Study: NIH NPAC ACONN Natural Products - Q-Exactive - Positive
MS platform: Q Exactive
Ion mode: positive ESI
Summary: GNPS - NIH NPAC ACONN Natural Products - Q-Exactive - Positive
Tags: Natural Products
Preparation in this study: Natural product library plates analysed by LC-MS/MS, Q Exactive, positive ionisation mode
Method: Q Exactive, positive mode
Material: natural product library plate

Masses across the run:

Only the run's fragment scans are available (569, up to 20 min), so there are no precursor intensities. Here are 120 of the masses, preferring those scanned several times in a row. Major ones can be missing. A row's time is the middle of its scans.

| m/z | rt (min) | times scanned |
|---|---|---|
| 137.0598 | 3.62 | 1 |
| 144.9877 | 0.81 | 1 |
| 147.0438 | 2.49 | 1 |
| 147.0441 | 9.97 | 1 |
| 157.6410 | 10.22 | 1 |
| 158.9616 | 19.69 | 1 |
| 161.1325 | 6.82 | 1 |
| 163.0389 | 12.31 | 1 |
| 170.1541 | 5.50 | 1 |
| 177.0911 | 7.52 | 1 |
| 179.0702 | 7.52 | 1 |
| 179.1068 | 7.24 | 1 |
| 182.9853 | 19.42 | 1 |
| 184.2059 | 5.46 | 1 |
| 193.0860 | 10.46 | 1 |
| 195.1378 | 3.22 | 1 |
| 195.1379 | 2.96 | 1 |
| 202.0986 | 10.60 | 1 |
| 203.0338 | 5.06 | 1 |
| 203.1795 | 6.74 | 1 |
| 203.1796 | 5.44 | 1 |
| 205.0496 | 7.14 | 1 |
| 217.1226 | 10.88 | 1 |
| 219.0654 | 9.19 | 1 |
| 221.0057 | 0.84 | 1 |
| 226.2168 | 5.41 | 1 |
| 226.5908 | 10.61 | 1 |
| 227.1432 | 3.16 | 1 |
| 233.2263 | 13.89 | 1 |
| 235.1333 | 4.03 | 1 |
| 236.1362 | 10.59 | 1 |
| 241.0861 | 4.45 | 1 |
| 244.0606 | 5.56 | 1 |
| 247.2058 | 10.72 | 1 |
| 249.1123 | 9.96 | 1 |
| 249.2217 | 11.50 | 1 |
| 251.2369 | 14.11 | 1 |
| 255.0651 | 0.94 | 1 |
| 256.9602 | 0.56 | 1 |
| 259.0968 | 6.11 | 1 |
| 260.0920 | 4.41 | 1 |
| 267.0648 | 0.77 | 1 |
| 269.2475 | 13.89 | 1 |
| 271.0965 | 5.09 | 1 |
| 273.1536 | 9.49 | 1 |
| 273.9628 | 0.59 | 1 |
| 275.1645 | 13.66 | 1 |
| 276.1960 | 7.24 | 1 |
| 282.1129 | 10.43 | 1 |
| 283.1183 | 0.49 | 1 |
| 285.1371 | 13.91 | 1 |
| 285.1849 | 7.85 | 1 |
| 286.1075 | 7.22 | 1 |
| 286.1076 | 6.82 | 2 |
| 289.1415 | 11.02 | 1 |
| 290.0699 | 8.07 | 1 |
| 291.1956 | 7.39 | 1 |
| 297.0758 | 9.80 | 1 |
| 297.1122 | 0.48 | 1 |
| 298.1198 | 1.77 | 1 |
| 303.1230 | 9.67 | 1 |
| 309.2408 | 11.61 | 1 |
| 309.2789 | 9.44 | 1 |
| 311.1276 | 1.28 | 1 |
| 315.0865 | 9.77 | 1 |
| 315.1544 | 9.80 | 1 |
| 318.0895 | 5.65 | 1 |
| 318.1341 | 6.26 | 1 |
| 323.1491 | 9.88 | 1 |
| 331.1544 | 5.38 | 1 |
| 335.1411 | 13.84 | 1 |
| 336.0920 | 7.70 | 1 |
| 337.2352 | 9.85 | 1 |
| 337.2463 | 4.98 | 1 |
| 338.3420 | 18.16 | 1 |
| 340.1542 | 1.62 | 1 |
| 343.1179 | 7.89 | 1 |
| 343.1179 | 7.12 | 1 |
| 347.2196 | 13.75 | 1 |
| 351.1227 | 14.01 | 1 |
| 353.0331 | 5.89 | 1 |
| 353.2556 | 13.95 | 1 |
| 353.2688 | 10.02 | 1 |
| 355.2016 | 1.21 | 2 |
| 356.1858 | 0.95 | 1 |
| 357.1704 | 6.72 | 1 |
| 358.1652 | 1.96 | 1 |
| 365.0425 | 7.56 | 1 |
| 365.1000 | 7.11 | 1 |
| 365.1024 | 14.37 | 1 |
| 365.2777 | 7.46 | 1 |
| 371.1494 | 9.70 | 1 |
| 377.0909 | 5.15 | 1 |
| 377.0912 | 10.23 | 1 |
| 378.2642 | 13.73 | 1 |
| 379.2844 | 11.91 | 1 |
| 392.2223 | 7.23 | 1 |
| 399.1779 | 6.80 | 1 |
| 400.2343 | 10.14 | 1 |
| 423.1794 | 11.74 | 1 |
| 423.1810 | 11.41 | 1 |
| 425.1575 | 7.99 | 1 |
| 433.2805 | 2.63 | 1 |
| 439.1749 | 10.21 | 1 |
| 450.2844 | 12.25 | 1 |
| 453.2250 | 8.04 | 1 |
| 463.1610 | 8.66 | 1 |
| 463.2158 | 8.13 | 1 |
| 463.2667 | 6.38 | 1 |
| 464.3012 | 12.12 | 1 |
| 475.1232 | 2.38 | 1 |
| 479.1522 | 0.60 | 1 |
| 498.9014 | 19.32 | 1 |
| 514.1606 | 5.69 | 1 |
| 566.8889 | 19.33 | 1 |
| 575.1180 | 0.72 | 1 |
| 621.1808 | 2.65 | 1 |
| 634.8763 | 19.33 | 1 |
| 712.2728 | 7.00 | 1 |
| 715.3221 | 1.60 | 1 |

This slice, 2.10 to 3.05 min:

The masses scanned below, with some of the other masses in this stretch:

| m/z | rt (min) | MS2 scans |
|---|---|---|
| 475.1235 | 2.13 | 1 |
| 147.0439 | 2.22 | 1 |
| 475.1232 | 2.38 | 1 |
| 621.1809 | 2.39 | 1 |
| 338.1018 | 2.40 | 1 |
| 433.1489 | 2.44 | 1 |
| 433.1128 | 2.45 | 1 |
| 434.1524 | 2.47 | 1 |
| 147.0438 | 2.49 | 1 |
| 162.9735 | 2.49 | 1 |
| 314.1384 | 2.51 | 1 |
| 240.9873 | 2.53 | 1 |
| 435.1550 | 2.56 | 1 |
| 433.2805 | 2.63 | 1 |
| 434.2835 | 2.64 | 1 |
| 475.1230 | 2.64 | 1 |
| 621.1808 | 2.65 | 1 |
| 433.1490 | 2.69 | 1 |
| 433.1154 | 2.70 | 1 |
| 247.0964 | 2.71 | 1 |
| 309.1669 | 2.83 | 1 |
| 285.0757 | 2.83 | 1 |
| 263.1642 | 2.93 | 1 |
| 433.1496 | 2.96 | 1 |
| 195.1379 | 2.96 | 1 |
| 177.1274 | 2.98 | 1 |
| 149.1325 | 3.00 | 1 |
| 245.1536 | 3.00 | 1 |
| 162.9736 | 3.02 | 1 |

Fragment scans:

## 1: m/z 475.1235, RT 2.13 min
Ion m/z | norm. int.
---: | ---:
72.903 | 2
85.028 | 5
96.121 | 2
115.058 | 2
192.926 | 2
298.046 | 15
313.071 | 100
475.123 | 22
Ion formula C23H23O11+; adduct and structure open. Confidence 0.98.
Peak formulas, by exact mass:
- 475.123 precursor
- 313.071 C17H13O6+
- 298.046 C16H10O6+•
- 85.028 C4H5O2+

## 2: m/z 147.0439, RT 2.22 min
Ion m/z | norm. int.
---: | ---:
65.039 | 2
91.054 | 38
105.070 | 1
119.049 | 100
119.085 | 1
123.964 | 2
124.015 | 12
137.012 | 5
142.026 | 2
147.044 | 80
Ion formula C9H7O2+; adduct and structure open. Confidence 1.00.
Peak formulas, by exact mass:
- 147.044 precursor
- 119.049 C8H7O+ (loss of CO)
- 91.054 C7H7+ (loss of C2O2)

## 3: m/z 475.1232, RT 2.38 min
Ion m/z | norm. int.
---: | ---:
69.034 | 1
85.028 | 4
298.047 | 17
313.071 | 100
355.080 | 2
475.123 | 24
Ion formula C23H23O11+; adduct and structure open. Confidence 0.98.
Peak formulas, by exact mass:
- 475.123 precursor
- 313.071 C17H13O6+
- 298.047 C16H10O6+•

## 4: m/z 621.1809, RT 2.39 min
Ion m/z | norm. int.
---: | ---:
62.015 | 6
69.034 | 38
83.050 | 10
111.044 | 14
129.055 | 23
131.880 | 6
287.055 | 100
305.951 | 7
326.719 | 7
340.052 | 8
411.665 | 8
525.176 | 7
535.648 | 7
Likely formula C29H32O15 ([M+H]+, ion C29H33O15+). Confidence 0.96. Likely class: Flavonoids.
Peak formulas, by exact mass:
- 525.176 C28H29O10+ (loss of CH4O5)
- 287.055 C15H11O6+
- 129.055 C6H9O3+
- 111.044 C6H7O2+
- 83.050 C5H7O+
- 69.034 C4H5O+

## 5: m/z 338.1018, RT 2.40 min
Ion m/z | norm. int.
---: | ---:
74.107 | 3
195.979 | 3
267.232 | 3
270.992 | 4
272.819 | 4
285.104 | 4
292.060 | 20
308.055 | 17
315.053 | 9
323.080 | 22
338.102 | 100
Precursor loses C2H6O to 292.060. Tentative formulas, best first: C19H16NO5+ 0.31. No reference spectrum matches.

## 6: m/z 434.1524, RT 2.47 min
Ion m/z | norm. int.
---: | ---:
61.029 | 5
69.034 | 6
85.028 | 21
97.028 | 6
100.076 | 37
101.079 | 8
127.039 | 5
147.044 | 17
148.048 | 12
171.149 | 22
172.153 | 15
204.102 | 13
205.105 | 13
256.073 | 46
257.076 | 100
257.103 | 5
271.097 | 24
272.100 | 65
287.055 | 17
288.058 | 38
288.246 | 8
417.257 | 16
Ion formula C22H25O9+; adduct and structure open. What was isolated is the M+1 isotope of that ion.

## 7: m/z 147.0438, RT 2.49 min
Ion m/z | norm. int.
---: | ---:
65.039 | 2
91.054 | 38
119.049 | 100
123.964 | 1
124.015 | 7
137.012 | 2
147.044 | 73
Ion formula C9H7O2+; adduct and structure open. May be an in-source fragment. Confidence 1.00.
Peak formulas, by exact mass:
- 147.044 precursor
- 119.049 C8H7O+ (loss of CO)
- 91.054 C7H7+ (loss of C2O2)

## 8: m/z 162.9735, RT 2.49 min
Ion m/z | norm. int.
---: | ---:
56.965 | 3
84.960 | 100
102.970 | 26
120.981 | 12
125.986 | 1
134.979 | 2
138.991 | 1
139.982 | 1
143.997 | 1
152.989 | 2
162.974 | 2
Reads as inorganic or metal-containing ion. Confidence 0.80.

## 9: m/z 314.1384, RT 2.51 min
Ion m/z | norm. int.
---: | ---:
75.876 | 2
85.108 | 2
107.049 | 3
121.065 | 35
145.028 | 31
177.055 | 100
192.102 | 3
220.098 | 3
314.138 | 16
Ion formula C18H20NO4+; adduct and structure open. Confidence 1.00.
Peak formulas, by exact mass:
- 314.138 precursor
- 177.055 C10H9O3+
- 145.028 C9H5O2+
- 121.065 C8H9O+

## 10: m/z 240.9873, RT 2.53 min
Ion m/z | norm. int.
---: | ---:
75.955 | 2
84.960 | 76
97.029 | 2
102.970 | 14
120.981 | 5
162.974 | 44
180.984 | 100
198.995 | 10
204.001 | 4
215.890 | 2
Reads as inorganic or metal-containing ion. A better scan would help confirm this. Confidence 0.78.

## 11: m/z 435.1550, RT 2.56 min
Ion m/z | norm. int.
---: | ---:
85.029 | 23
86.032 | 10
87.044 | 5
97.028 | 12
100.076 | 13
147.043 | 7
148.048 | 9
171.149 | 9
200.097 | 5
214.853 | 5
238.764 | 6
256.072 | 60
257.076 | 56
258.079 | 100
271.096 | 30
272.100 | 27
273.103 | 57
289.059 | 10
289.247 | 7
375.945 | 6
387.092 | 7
Precursor loses C6H10O5 to 273.103. Small ions: 171.149 C9H19N2O+, 100.076 C5H10NO+, 97.028 C5H5O2+, 87.044 C4H7O2+, 85.029 C4H5O2+. No confident formula. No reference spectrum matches.

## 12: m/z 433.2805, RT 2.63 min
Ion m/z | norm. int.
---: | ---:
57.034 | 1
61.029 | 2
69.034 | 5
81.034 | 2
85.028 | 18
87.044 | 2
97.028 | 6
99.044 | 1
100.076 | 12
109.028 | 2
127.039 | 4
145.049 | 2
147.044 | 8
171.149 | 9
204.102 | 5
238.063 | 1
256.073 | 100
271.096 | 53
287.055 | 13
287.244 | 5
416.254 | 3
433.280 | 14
Small ions: 171.149 C9H19N2O+, 100.076 C5H10NO+, 97.028 C5H5O2+, 85.028 C4H5O2+, 69.034 C4H5O+. Tentative formulas, best first: C23H37N4O4+ 0.19. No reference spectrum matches.

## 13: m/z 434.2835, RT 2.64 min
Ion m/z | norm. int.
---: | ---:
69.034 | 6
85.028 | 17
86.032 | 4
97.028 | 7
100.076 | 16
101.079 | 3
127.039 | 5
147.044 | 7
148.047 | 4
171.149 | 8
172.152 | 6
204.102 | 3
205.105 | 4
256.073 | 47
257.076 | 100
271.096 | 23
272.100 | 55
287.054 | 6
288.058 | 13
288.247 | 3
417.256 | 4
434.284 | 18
Small ions: 171.149 C9H19N2O+, 127.039 C6H7O3+, 100.076 C5H10NO+, 97.028 C5H5O2+, 85.028 C4H5O2+, 69.034 C4H5O+. No confident formula. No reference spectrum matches.

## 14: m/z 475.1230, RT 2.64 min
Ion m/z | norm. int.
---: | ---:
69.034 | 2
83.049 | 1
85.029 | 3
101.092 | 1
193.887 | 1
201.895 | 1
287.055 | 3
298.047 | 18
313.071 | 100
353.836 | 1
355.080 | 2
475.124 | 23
Ion formula C23H23O11+; adduct and structure open. Confidence 0.98.
Peak formulas, by exact mass:
- 475.124 precursor
- 313.071 C17H13O6+
- 298.047 C16H10O6+•

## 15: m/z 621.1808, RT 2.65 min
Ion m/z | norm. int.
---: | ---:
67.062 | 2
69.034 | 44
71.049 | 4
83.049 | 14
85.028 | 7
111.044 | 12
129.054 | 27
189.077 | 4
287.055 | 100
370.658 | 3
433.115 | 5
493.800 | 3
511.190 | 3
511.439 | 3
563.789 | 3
Likely formula C29H32O15 ([M+H]+, ion C29H33O15+). Confidence 1.00.
Peak formulas, by exact mass:
- 287.055 C15H11O6+
- 129.054 C6H9O3+
- 111.044 C6H7O2+
- 85.028 C4H5O2+
- 83.049 C5H7O+
- 69.034 C4H5O+

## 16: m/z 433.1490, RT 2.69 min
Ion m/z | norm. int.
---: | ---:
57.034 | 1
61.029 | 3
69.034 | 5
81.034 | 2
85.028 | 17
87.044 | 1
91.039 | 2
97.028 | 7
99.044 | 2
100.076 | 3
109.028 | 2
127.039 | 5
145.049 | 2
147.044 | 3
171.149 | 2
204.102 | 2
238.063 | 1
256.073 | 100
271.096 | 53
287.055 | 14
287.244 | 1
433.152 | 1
Putatively Homonataloin B (C22H24O9, [M+H]+): COc1c(O)ccc2c1C(=O)c1c(O)cc(C)cc1C2C1OC(CO)C(O)C(O)C1O.
Peak formulas, by exact mass:
- 433.152 precursor
- 271.096 C16H15O4+ (*C1c2cc(C)cc(O)c2C(=O)c2c1ccc(O)c2OC)
- 256.073 C15H12O4+•
- 145.049 C6H9O4+
- 127.039 C6H7O3+
- 109.028 C6H5O2+
- 99.044 C5H7O2+
- 97.028 C5H5O2+
- 91.039 C3H7O3+
- 87.044 C4H7O2+
- 85.028 C4H5O2+
- 81.034 C5H5O+
- 69.034 C4H5O+
- 61.029 C2H5O2+

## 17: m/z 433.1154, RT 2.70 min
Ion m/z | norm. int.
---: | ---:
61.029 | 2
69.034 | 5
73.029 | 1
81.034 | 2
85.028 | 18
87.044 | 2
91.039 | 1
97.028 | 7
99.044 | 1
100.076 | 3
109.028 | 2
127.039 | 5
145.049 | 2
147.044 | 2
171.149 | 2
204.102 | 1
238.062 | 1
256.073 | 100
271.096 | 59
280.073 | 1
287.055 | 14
Small ions: 127.039 C6H7O3+, 97.028 C5H5O2+, 85.028 C4H5O2+. No confident formula. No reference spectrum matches.

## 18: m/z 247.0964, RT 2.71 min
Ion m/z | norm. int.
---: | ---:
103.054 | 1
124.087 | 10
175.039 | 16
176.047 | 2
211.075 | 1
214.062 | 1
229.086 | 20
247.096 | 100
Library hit: Marmesin; C14H14O4; [M+H]+; C(C)(C)(O)C1Cc2cc3ccc(=O)oc3cc2O1. Isomers are not excluded.
Peak formulas, by exact mass:
- 247.096 precursor
- 229.086 C14H13O3+ (loss of H2O)
- 211.075 C14H11O2+ (loss of 2 H2O)
- 175.039 C10H7O3+ (loss of C4H8O)

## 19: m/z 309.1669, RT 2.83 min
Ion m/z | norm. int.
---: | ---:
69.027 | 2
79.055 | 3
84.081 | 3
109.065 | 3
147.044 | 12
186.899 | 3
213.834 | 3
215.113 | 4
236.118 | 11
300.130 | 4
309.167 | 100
Small ions: 109.065 C7H9O+, 84.081 C5H10N+, 79.055 C6H7+. Commonly read as 84.081 (lysine or pipecolate immonium), though other structures fit. No confident formula. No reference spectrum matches.

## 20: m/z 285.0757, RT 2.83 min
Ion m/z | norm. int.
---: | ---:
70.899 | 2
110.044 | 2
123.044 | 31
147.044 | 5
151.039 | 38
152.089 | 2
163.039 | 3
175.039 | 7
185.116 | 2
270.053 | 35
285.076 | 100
Tentatively inermin, Oc1ccc2c(c1)OCC1c3cc4c(cc3OC21)OCO4 (C16H12O5, [M+H]+). Confidence 0.59. Likely class: Isoflavonoids.
Peak formulas, by exact mass:
- 285.076 precursor
- 270.053 C15H10O5+•
- 175.039 C10H7O3+
- 163.039 C9H7O3+
- 151.039 C8H7O3+
- 147.044 C9H7O2+
- 123.044 C7H7O2+
Candidates for C16H12O5 [M+H]+, with the chance of each:
- inermin, Oc1ccc2c(c1)OCC1c3cc4c(cc3OC21)OCO4, p=0.59
- 9-methoxy-6H-[1]benzofuro[3,2-c]chromene-3,8-diol, COc1cc2oc3c(c2cc1O)COc1cc(O)ccc1-3, p=0.09
- Oc1ccc2c(c1)OCC1c3ccc4c(c3OC21)OCO4, p=0.07
- Oc1ccc2c(c1)C1Oc3cc4c(cc3C1CO2)OCO4, p=0.05
- Oc1ccc2c(c1)OC1c3cc4c(cc3OCC21)OCO4, p=0.03
- something else, p=0.17

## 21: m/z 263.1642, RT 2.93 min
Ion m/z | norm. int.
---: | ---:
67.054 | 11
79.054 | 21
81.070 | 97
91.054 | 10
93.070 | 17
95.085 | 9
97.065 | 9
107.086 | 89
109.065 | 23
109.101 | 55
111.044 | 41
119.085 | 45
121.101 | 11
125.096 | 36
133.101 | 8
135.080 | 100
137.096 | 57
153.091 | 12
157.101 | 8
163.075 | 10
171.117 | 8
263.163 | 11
Ion formula C16H23O3+; adduct and structure open. Confidence 1.00.
Peak formulas, by exact mass:
- 263.163 precursor
- 171.117 C13H15+ (loss of C3H8O3)
- 163.075 C10H11O2+
- 157.101 C12H13+
- 153.091 C9H13O2+
- 137.096 C9H13O+
- 135.080 C9H11O+
- 133.101 C10H13+
- 125.096 C8H13O+
- 121.101 C9H13+
- 119.085 C9H11+
- 111.044 C6H7O2+
- 109.101 C8H13+
- 109.065 C7H9O+
- 107.086 C8H11+
- 97.065 C6H9O+
- 95.085 C7H11+
- 93.070 C7H9+
- 91.054 C7H7+
- 81.070 C6H9+
- 79.054 C6H7+
- 67.054 C5H7+

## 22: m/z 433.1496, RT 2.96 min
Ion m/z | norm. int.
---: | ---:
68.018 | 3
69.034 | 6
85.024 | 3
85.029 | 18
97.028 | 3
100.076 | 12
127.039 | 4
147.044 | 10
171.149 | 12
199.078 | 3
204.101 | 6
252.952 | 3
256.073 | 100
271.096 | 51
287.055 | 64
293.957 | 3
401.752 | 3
Tentatively Homonataloin B, COc1c(O)ccc2c1C(=O)c1c(O)cc(C)cc1C2C1OC(CO)C(O)C(O)C1O (C22H24O9, [M+H]+). Confidence 0.65.
Peak formulas, by exact mass:
- 287.055 C15H11O6+
- 271.096 C16H15O4+
- 256.073 C15H12O4+•
- 147.044 C9H7O2+
- 85.029 C4H5O2+
- 69.034 C4H5O+
Candidates for C22H24O9 [M+H]+, with the chance of each:
- Homonataloin B, COc1c(O)ccc2c1C(=O)c1c(O)cc(C)cc1C2C1OC(CO)C(O)C(O)C1O, p=0.65
- something else, p=0.35

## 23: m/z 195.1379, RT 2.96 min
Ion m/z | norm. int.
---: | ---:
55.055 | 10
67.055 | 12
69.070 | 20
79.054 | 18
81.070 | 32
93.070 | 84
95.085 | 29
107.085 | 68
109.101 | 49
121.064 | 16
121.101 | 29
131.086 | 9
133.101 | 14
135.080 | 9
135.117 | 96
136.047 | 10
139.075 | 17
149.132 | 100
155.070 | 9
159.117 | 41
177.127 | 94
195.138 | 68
Likely formula C12H18O2 ([M+H]+, ion C12H19O2+). Confidence 0.94. Likely class: Lactones.
Peak formulas, by exact mass:
- 195.138 precursor
- 177.127 C12H17O+ (loss of H2O)
- 159.117 C12H15+ (loss of 2 H2O)
- 149.132 C11H17+ (loss of CH2O2)
- 139.075 C8H11O2+ (loss of C4H8)
- 135.117 C10H15+ (loss of C2H4O2)
- 135.080 C9H11O+ (loss of C3H8O)
- 133.101 C10H13+ (loss of C2H6O2)
- 131.086 C10H11+
- 121.101 C9H13+ (loss of C3H6O2)
- 121.064 C8H9O+ (loss of C4H10O)
- 109.101 C8H13+ (loss of C4H6O2)
- 107.085 C8H11+ (loss of C4H8O2)
- 95.085 C7H11+
- 93.070 C7H9+
- 81.070 C6H9+
- 79.054 C6H7+
- 69.070 C5H9+
- 67.055 C5H7+
- 55.055 C4H7+

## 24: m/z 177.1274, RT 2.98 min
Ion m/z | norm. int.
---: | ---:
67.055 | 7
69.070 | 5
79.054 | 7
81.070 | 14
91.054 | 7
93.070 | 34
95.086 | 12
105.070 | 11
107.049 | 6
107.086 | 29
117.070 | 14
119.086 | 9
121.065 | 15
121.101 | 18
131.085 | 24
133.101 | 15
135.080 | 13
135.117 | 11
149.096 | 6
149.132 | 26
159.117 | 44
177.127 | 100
Appears at about the same time as scan 23, and the two masses fit one molecule, C12H18O2, as [M+H]+ there and [M+H-H2O]+ here. The ion is then C12H17O+.
Peak formulas, by exact mass:
- 177.127 precursor
- 159.117 C12H15+ (loss of H2O)
- 149.132 C11H17+ (loss of CO)
- 149.096 C10H13O+ (loss of C2H4)
- 135.117 C10H15+ (loss of C2H2O)
- 135.080 C9H11O+ (loss of C3H6)
- 133.101 C10H13+ (loss of C2H4O)
- 131.085 C10H11+ (loss of C2H6O)
- 121.101 C9H13+ (loss of C3H4O)
- 121.065 C8H9O+ (loss of C4H8)
- 119.086 C9H11+ (loss of C3H6O)
- 117.070 C9H9+ (loss of C3H8O)
- 107.086 C8H11+ (loss of C4H6O)
- 107.049 C7H7O+ (loss of C5H10)
- 105.070 C8H9+ (loss of C4H8O)
- 95.086 C7H11+ (loss of C5H6O)
- 93.070 C7H9+ (loss of C5H8O)
- 91.054 C7H7+ (loss of C5H10O)
- 81.070 C6H9+ (loss of C6H8O)
- 79.054 C6H7+ (loss of C6H10O)
- 69.070 C5H9+
- 67.055 C5H7+

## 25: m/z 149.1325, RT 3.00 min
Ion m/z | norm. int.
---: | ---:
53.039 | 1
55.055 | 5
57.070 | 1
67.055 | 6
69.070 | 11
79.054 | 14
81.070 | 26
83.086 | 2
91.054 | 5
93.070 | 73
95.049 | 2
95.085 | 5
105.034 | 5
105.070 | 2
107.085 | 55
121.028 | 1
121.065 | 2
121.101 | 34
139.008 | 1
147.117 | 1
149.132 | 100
Ion formula C11H17+; adduct and structure open. Confidence 1.00.
Peak formulas, by exact mass:
- 149.132 precursor
- 121.101 C9H13+ (loss of C2H4)
- 107.085 C8H11+ (loss of C3H6)
- 95.085 C7H11+ (loss of C4H6)
- 93.070 C7H9+ (loss of C4H8)
- 91.054 C7H7+ (loss of C4H10)
- 81.070 C6H9+ (loss of C5H8)
- 79.054 C6H7+ (loss of C5H10)
- 69.070 C5H9+ (loss of C6H8)
- 67.055 C5H7+ (loss of C6H10)
- 55.055 C4H7+ (loss of C7H10)

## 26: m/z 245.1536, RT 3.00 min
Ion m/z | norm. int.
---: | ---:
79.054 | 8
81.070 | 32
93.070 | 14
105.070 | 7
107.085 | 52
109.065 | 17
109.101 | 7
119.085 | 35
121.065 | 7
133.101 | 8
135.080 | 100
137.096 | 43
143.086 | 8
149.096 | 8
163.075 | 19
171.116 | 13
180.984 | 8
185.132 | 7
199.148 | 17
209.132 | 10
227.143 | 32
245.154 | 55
Ion formula C16H21O2+; adduct and structure open. Confidence 0.98.
Peak formulas, by exact mass:
- 245.154 precursor
- 227.143 C16H19O+ (loss of H2O)
- 209.132 C16H17+ (loss of 2 H2O)
- 199.148 C15H19+ (loss of CH2O2)
- 185.132 C14H17+ (loss of C2H4O2)
- 171.116 C13H15+ (loss of C3H6O2)
- 163.075 C10H11O2+ (loss of C6H10)
- 149.096 C10H13O+ (loss of C6H8O)
- 143.086 C11H11+
- 137.096 C9H13O+
- 135.080 C9H11O+
- 133.101 C10H13+
- 121.065 C8H9O+
- 119.085 C9H11+
- 109.101 C8H13+
- 109.065 C7H9O+
- 107.085 C8H11+
- 105.070 C8H9+
- 93.070 C7H9+
- 81.070 C6H9+
- 79.054 C6H7+

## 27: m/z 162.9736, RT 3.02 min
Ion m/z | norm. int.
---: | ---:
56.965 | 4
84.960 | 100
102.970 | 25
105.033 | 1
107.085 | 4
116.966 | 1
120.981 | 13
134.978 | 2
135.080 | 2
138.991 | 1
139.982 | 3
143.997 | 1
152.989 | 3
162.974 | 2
Reads as inorganic or metal-containing ion. Confidence 0.80.

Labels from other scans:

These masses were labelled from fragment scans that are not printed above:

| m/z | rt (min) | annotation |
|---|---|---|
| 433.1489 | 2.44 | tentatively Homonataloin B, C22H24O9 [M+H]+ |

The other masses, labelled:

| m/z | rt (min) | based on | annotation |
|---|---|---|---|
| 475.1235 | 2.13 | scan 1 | C23H23O11+ |
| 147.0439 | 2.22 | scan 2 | C9H7O2+ |
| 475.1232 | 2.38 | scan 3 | C23H23O11+ |
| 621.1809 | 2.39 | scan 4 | probably C29H32O15 [M+H]+ |
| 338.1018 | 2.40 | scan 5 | unknown |
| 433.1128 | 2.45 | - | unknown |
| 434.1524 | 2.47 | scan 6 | perhaps an isotope peak of C22H25O9+ |
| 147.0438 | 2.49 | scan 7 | C9H7O2+ |
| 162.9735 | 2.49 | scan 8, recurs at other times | probably an inorganic or metal-containing ion (perhaps background, or a peak's tail) |
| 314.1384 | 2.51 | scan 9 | C18H20NO4+ |
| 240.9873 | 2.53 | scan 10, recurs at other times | probably an inorganic or metal-containing ion (perhaps background, or a peak's tail) |
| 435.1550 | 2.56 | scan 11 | unknown |
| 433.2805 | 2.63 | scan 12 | unknown |
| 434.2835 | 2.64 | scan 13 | unknown |
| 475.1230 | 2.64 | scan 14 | C23H23O11+ |
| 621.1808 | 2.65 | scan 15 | probably C29H32O15 [M+H]+ |
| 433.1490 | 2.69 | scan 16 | putatively Homonataloin B, C22H24O9 [M+H]+ |
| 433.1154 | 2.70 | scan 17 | unknown |
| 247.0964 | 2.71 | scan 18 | putatively Marmesin, C14H14O4 [M+H]+ |
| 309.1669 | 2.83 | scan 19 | unknown |
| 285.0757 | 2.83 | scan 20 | tentatively inermin, C16H12O5 [M+H]+ |
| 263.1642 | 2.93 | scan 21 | C16H23O3+ |
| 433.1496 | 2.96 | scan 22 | tentatively Homonataloin B, C22H24O9 [M+H]+ |
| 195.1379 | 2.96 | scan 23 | probably C12H18O2 [M+H]+ |
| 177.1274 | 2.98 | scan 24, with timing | probably [M+H-H2O]+ of the molecule that gives 195.1379 (C12H18O2) |
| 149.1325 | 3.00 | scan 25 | C11H17+ |
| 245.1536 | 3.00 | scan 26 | C16H21O2+ |
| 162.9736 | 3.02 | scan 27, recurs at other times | probably an inorganic or metal-containing ion (perhaps background, or a peak's tail) |

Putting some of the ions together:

- At 2.96 min, 2 masses probably come from one molecule, C12H18O2: 195.1379 [M+H]+ and 177.1274 [M+H-H2O]+.